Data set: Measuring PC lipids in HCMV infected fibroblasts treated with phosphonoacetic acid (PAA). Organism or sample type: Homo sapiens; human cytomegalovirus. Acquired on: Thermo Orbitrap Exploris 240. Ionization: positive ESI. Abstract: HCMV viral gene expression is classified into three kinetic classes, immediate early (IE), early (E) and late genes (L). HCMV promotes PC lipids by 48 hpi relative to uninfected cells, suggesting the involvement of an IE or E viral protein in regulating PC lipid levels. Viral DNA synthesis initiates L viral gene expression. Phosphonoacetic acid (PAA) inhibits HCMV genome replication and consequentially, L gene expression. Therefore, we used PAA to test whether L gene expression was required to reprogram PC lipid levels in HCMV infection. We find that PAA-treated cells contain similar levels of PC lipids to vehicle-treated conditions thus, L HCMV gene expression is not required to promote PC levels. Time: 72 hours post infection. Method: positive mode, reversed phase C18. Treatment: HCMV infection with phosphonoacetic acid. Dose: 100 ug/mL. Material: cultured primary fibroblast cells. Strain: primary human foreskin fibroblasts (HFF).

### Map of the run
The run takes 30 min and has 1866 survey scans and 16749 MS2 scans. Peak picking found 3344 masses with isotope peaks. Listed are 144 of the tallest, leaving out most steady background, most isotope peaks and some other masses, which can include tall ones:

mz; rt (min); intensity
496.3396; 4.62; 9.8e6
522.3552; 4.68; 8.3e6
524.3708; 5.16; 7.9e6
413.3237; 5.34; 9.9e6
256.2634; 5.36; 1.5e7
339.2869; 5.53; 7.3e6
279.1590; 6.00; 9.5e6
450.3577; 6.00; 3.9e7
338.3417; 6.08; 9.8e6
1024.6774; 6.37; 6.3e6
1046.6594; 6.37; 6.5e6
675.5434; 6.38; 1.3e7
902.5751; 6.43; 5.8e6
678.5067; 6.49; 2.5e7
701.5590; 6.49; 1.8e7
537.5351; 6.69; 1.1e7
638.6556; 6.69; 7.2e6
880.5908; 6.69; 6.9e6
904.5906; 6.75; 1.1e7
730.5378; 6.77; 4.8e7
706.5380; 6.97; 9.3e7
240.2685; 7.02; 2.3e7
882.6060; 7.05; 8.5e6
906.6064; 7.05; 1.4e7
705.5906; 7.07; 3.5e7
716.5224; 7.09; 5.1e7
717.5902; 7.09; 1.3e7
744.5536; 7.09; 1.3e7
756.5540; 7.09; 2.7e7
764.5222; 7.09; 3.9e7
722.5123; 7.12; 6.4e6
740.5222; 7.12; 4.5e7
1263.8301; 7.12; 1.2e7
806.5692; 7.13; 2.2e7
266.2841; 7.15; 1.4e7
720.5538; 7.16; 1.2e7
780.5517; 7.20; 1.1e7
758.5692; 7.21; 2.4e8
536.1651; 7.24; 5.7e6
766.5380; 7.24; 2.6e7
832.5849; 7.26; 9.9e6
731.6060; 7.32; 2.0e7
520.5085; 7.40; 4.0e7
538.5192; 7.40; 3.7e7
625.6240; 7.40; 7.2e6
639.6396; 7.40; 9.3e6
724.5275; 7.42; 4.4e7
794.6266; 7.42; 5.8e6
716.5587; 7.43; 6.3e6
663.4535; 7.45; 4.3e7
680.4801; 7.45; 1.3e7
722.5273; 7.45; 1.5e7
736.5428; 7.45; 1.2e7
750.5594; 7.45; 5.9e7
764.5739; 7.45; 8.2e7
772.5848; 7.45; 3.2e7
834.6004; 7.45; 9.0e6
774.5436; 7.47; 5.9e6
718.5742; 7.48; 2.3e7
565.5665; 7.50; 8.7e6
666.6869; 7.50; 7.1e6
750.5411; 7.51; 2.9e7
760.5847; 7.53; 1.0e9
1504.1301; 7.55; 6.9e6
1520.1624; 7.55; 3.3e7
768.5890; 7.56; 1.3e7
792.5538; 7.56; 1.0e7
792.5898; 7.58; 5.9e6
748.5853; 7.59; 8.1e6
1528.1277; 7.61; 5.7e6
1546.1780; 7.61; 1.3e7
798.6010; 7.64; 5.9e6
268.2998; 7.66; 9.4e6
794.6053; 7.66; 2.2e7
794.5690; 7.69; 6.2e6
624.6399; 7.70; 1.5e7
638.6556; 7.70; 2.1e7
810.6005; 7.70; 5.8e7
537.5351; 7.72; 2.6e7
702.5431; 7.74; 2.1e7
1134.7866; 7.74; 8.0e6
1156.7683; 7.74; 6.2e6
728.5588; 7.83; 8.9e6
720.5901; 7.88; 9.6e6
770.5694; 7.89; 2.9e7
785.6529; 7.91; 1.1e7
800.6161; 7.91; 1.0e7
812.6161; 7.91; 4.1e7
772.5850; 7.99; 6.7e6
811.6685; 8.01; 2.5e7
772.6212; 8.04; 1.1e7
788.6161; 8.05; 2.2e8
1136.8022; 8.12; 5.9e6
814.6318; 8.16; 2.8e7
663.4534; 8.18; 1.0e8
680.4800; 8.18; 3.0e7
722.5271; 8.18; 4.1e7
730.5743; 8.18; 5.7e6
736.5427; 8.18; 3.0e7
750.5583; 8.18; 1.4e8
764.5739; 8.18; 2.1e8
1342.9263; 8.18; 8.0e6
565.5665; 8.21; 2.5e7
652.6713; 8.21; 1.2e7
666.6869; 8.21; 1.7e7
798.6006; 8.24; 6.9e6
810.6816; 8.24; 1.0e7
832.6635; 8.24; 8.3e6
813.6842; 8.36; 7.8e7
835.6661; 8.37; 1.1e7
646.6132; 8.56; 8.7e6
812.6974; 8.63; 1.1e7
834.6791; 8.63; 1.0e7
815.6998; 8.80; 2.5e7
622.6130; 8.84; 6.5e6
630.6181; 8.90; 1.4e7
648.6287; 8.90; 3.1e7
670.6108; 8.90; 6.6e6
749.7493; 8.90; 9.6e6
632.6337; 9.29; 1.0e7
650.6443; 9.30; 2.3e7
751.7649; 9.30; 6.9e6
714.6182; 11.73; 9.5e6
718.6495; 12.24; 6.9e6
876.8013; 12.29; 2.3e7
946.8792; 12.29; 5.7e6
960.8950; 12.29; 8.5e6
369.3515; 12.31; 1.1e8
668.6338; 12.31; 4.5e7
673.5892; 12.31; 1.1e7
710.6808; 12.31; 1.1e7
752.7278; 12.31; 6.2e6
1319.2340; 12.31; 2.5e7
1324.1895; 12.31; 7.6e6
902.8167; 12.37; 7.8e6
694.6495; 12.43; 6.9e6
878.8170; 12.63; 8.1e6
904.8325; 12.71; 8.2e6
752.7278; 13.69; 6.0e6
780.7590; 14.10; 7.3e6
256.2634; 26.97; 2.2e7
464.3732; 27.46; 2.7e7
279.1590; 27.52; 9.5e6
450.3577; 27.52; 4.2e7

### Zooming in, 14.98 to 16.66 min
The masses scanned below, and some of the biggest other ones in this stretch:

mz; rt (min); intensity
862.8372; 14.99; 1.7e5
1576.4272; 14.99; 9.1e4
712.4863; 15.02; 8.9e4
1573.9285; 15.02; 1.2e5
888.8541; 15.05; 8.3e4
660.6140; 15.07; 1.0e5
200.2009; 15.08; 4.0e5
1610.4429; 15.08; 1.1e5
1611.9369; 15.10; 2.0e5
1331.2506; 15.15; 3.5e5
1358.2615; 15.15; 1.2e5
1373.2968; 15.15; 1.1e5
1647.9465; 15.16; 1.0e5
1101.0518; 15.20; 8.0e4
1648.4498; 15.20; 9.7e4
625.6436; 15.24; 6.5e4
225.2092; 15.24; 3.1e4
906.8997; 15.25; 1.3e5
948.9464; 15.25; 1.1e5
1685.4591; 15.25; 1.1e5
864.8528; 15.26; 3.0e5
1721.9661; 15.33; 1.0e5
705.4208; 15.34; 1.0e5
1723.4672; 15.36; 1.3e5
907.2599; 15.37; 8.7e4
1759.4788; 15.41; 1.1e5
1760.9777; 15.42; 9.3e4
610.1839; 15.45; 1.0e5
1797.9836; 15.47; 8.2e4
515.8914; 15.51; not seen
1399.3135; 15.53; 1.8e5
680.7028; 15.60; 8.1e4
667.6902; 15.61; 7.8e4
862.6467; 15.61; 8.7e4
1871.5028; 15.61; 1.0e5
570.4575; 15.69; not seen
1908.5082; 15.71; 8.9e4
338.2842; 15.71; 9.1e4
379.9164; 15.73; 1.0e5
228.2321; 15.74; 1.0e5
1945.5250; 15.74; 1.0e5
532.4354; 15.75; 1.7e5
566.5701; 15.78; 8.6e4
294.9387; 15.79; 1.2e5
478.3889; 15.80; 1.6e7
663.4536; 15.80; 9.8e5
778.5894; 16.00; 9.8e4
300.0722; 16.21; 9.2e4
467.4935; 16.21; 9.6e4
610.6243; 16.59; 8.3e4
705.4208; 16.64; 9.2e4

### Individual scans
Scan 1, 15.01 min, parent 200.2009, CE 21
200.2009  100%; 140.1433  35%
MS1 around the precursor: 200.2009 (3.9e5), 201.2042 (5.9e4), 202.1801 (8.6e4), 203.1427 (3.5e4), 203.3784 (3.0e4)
Ion C12H26NO+, likely [M+H]+ of C12H25NO; structure open. (p = 0.88).
Peaks:
  200.2009: C12H26NO+ precursor
  140.1433: C9H18N+ loss of C3H8O

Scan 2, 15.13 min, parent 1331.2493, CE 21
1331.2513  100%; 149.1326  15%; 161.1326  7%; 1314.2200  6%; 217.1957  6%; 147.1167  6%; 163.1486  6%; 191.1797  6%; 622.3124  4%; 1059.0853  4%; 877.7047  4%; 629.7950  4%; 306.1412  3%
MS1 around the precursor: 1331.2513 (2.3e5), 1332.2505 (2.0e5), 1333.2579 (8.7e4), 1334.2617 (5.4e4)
Losses from the precursor: NH3 to 1314.2200. Formula: undetermined. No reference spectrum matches.

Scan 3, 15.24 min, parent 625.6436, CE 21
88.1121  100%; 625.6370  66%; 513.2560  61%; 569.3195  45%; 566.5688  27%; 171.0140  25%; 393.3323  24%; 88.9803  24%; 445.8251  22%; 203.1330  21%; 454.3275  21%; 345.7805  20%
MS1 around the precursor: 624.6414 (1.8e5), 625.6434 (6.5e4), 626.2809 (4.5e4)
Losses from the precursor: C3H9N to 566.5688. Formula: undetermined. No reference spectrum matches.

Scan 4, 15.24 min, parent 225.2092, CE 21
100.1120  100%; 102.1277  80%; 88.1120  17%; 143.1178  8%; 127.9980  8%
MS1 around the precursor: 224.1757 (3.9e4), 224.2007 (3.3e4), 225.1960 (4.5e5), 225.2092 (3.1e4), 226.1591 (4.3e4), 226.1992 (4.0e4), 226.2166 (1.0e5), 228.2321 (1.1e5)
Formula: undetermined. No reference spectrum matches. The spectrum may be mixed.

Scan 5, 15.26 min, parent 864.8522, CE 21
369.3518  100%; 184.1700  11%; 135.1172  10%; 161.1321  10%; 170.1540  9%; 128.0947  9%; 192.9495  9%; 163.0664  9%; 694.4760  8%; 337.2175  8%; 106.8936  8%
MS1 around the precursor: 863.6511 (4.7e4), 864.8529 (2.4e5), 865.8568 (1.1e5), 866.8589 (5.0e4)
Formula: undetermined. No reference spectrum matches.

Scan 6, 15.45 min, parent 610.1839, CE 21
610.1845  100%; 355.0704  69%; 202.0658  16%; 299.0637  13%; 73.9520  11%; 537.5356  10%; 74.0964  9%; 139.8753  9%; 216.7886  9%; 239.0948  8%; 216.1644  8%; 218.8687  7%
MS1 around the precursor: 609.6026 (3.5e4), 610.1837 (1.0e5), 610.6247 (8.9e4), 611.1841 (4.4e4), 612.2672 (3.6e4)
Likely siloxane background ion. A better scan would help confirm this. (p = 0.93) The spectrum may be mixed.

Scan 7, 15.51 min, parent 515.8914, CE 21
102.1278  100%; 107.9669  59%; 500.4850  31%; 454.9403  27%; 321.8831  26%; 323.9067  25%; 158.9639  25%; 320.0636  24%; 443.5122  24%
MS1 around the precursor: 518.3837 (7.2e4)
Likely inorganic or metal-containing ion. (p = 0.65)

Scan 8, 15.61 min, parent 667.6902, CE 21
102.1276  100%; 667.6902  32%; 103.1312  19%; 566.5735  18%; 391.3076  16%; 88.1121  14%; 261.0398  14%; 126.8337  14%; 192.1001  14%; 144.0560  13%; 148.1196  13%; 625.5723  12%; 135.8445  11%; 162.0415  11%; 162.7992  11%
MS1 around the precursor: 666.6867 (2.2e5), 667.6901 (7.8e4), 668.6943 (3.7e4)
Formula: undetermined. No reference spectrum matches.

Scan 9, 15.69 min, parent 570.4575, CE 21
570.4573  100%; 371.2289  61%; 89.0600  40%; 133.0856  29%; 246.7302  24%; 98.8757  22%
Ion C29H64NO9+, likely [M+NH4]+ of C29H60O9; structure open.

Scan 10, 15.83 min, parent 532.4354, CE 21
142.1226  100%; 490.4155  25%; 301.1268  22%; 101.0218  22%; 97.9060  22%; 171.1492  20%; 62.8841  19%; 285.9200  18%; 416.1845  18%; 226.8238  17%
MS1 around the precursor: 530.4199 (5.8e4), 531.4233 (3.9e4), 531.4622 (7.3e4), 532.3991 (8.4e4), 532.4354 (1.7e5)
Ion formula probably C33H58NO4+. A better scan would help confirm this. Much of the strong signal is not assigned to this ion.

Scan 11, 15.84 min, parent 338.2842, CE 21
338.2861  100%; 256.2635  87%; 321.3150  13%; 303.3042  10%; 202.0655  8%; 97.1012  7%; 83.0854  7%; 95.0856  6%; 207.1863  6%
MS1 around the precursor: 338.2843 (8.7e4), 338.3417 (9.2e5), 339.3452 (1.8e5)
Formula: undetermined. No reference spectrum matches. The spectrum may be mixed.

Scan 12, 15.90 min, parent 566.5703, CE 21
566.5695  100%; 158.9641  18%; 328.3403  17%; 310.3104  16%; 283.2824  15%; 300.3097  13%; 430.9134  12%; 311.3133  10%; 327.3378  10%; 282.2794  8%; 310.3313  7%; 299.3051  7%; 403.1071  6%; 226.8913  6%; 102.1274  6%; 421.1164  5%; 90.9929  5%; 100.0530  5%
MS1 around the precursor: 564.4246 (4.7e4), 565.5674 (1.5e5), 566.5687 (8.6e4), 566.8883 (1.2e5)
Composition C36H73N2O2+; not identified further. What was isolated is the M+1 isotope of that ion. The spectrum may be mixed.

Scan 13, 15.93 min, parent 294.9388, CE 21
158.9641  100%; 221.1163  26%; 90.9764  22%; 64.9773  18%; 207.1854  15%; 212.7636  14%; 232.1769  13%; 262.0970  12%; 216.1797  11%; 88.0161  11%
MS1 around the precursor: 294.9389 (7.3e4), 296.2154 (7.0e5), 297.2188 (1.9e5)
Likely salt cluster ion. (p = 0.80)

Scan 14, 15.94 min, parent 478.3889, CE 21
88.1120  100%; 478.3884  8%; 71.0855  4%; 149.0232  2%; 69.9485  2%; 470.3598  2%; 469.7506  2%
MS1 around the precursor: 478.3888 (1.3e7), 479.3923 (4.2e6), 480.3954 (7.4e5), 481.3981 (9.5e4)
Ion formula probably C29H52NO4+. (p = 0.78).
Peaks:
  478.3884: C29H52NO4+ precursor
  88.1120: C5H14N+
  71.0855: C5H11+

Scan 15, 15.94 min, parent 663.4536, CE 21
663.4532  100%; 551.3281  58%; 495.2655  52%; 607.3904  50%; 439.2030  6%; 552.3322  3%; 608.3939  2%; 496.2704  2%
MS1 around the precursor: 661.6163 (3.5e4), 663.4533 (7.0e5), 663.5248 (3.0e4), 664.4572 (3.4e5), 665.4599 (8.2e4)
Likely Tris(2,4-di-tert-butylphenyl)phosphate, CC(C)(C)c1ccc(OP(=O)(Oc2ccc(C(C)(C)C)cc2C(C)(C)C)Oc2ccc(C(C)(C)C)cc2C(C)(C)C)c(C(C)(C)C)c1 (C42H63O4P, [M+H]+). (p = 0.81). Likely class: Organic phosphoric acids and derivatives.
Peaks:
  663.4532: C42H64O4P+ precursor
  607.3904: C38H56O4P+ loss of C4H8
  551.3281: C34H48O4P+
  495.2655: C30H40O4P+
  439.2030: C26H32O4P+
Ranked candidates for C42H63O4P [M+H]+:
  Tris(2,4-di-tert-butylphenyl)phosphate, CC(C)(C)c1ccc(OP(=O)(Oc2ccc(C(C)(C)C)cc2C(C)(C)C)Oc2ccc(C(C)(C)C)cc2C(C)(C)C)c(C(C)(C)C)c1, p=81%
  not listed, p=19%

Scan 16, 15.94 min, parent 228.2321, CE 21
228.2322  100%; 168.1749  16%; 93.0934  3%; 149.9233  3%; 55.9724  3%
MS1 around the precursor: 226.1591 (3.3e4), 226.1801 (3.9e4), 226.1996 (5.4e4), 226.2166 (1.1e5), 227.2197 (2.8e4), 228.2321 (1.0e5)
Ion C14H30NO+, likely [M+H]+ of C14H29NO; structure open. (p = 0.78).
Peaks:
  228.2322: C14H30NO+ precursor
  168.1749: C11H22N+ loss of C3H8O

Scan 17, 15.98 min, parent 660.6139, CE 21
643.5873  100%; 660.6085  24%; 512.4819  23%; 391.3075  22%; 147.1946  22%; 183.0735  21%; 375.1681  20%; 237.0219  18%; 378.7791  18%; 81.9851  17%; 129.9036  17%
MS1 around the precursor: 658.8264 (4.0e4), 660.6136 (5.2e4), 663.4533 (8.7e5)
Losses from the precursor: NH3 to 643.5873. Tentative formulas, best first: C39H82NO6+ 0.33. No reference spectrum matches.

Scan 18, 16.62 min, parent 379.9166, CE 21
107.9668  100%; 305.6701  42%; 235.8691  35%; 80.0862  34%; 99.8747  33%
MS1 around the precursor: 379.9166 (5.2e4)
Likely inorganic or metal-containing ion. (p = 0.65)

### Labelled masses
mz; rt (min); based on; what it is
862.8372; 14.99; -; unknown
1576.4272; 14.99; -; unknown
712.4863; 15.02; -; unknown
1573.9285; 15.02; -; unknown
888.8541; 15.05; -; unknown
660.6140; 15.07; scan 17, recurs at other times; unknown (perhaps background, or a peak's tail)
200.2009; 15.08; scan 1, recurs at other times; probably C12H25NO [M+H]+ (perhaps background, or a peak's tail)
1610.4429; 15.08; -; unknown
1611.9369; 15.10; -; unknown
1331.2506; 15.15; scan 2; unknown
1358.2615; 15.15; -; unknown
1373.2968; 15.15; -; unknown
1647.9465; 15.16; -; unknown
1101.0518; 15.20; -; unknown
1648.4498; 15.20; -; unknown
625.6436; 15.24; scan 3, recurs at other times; unknown (perhaps background, or a peak's tail)
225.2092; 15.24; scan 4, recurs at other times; unknown (perhaps background, or a peak's tail)
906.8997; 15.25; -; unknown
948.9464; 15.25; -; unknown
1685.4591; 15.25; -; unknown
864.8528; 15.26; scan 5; unknown
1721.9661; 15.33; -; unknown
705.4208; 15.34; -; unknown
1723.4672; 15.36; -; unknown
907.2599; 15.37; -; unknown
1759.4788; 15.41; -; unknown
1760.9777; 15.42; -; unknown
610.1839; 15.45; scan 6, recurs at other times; probably a siloxane background ion (perhaps background, or a peak's tail)
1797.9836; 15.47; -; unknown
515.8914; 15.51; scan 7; probably an inorganic or metal-containing ion (not in the survey scan, so doubtful)
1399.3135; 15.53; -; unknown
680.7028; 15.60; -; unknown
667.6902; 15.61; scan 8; unknown
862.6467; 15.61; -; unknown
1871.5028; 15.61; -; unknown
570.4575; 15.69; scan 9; probably C29H60O9 [M+NH4]+ (not in the survey scan, so doubtful)
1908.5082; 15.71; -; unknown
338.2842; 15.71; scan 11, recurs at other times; unknown (perhaps background, or a peak's tail)
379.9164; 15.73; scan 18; probably an inorganic or metal-containing ion
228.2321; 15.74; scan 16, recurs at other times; probably C14H29NO [M+H]+ (perhaps background, or a peak's tail)
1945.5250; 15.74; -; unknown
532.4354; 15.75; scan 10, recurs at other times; tentatively C33H58NO4+ (the spectrum may be mixed) (perhaps background, or a peak's tail)
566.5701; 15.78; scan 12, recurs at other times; perhaps an isotope peak of C36H73N2O2+ (perhaps background, or a peak's tail)
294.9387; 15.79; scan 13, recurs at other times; probably a salt cluster ion (perhaps background, or a peak's tail)
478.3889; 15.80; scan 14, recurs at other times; tentatively C29H52NO4+ (perhaps background, or a peak's tail)
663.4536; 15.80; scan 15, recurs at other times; likely Tris(2,4-di-tert-butylphenyl)phosphate, C42H63O4P [M+H]+, usually a lab contaminant (perhaps background, or a peak's tail)
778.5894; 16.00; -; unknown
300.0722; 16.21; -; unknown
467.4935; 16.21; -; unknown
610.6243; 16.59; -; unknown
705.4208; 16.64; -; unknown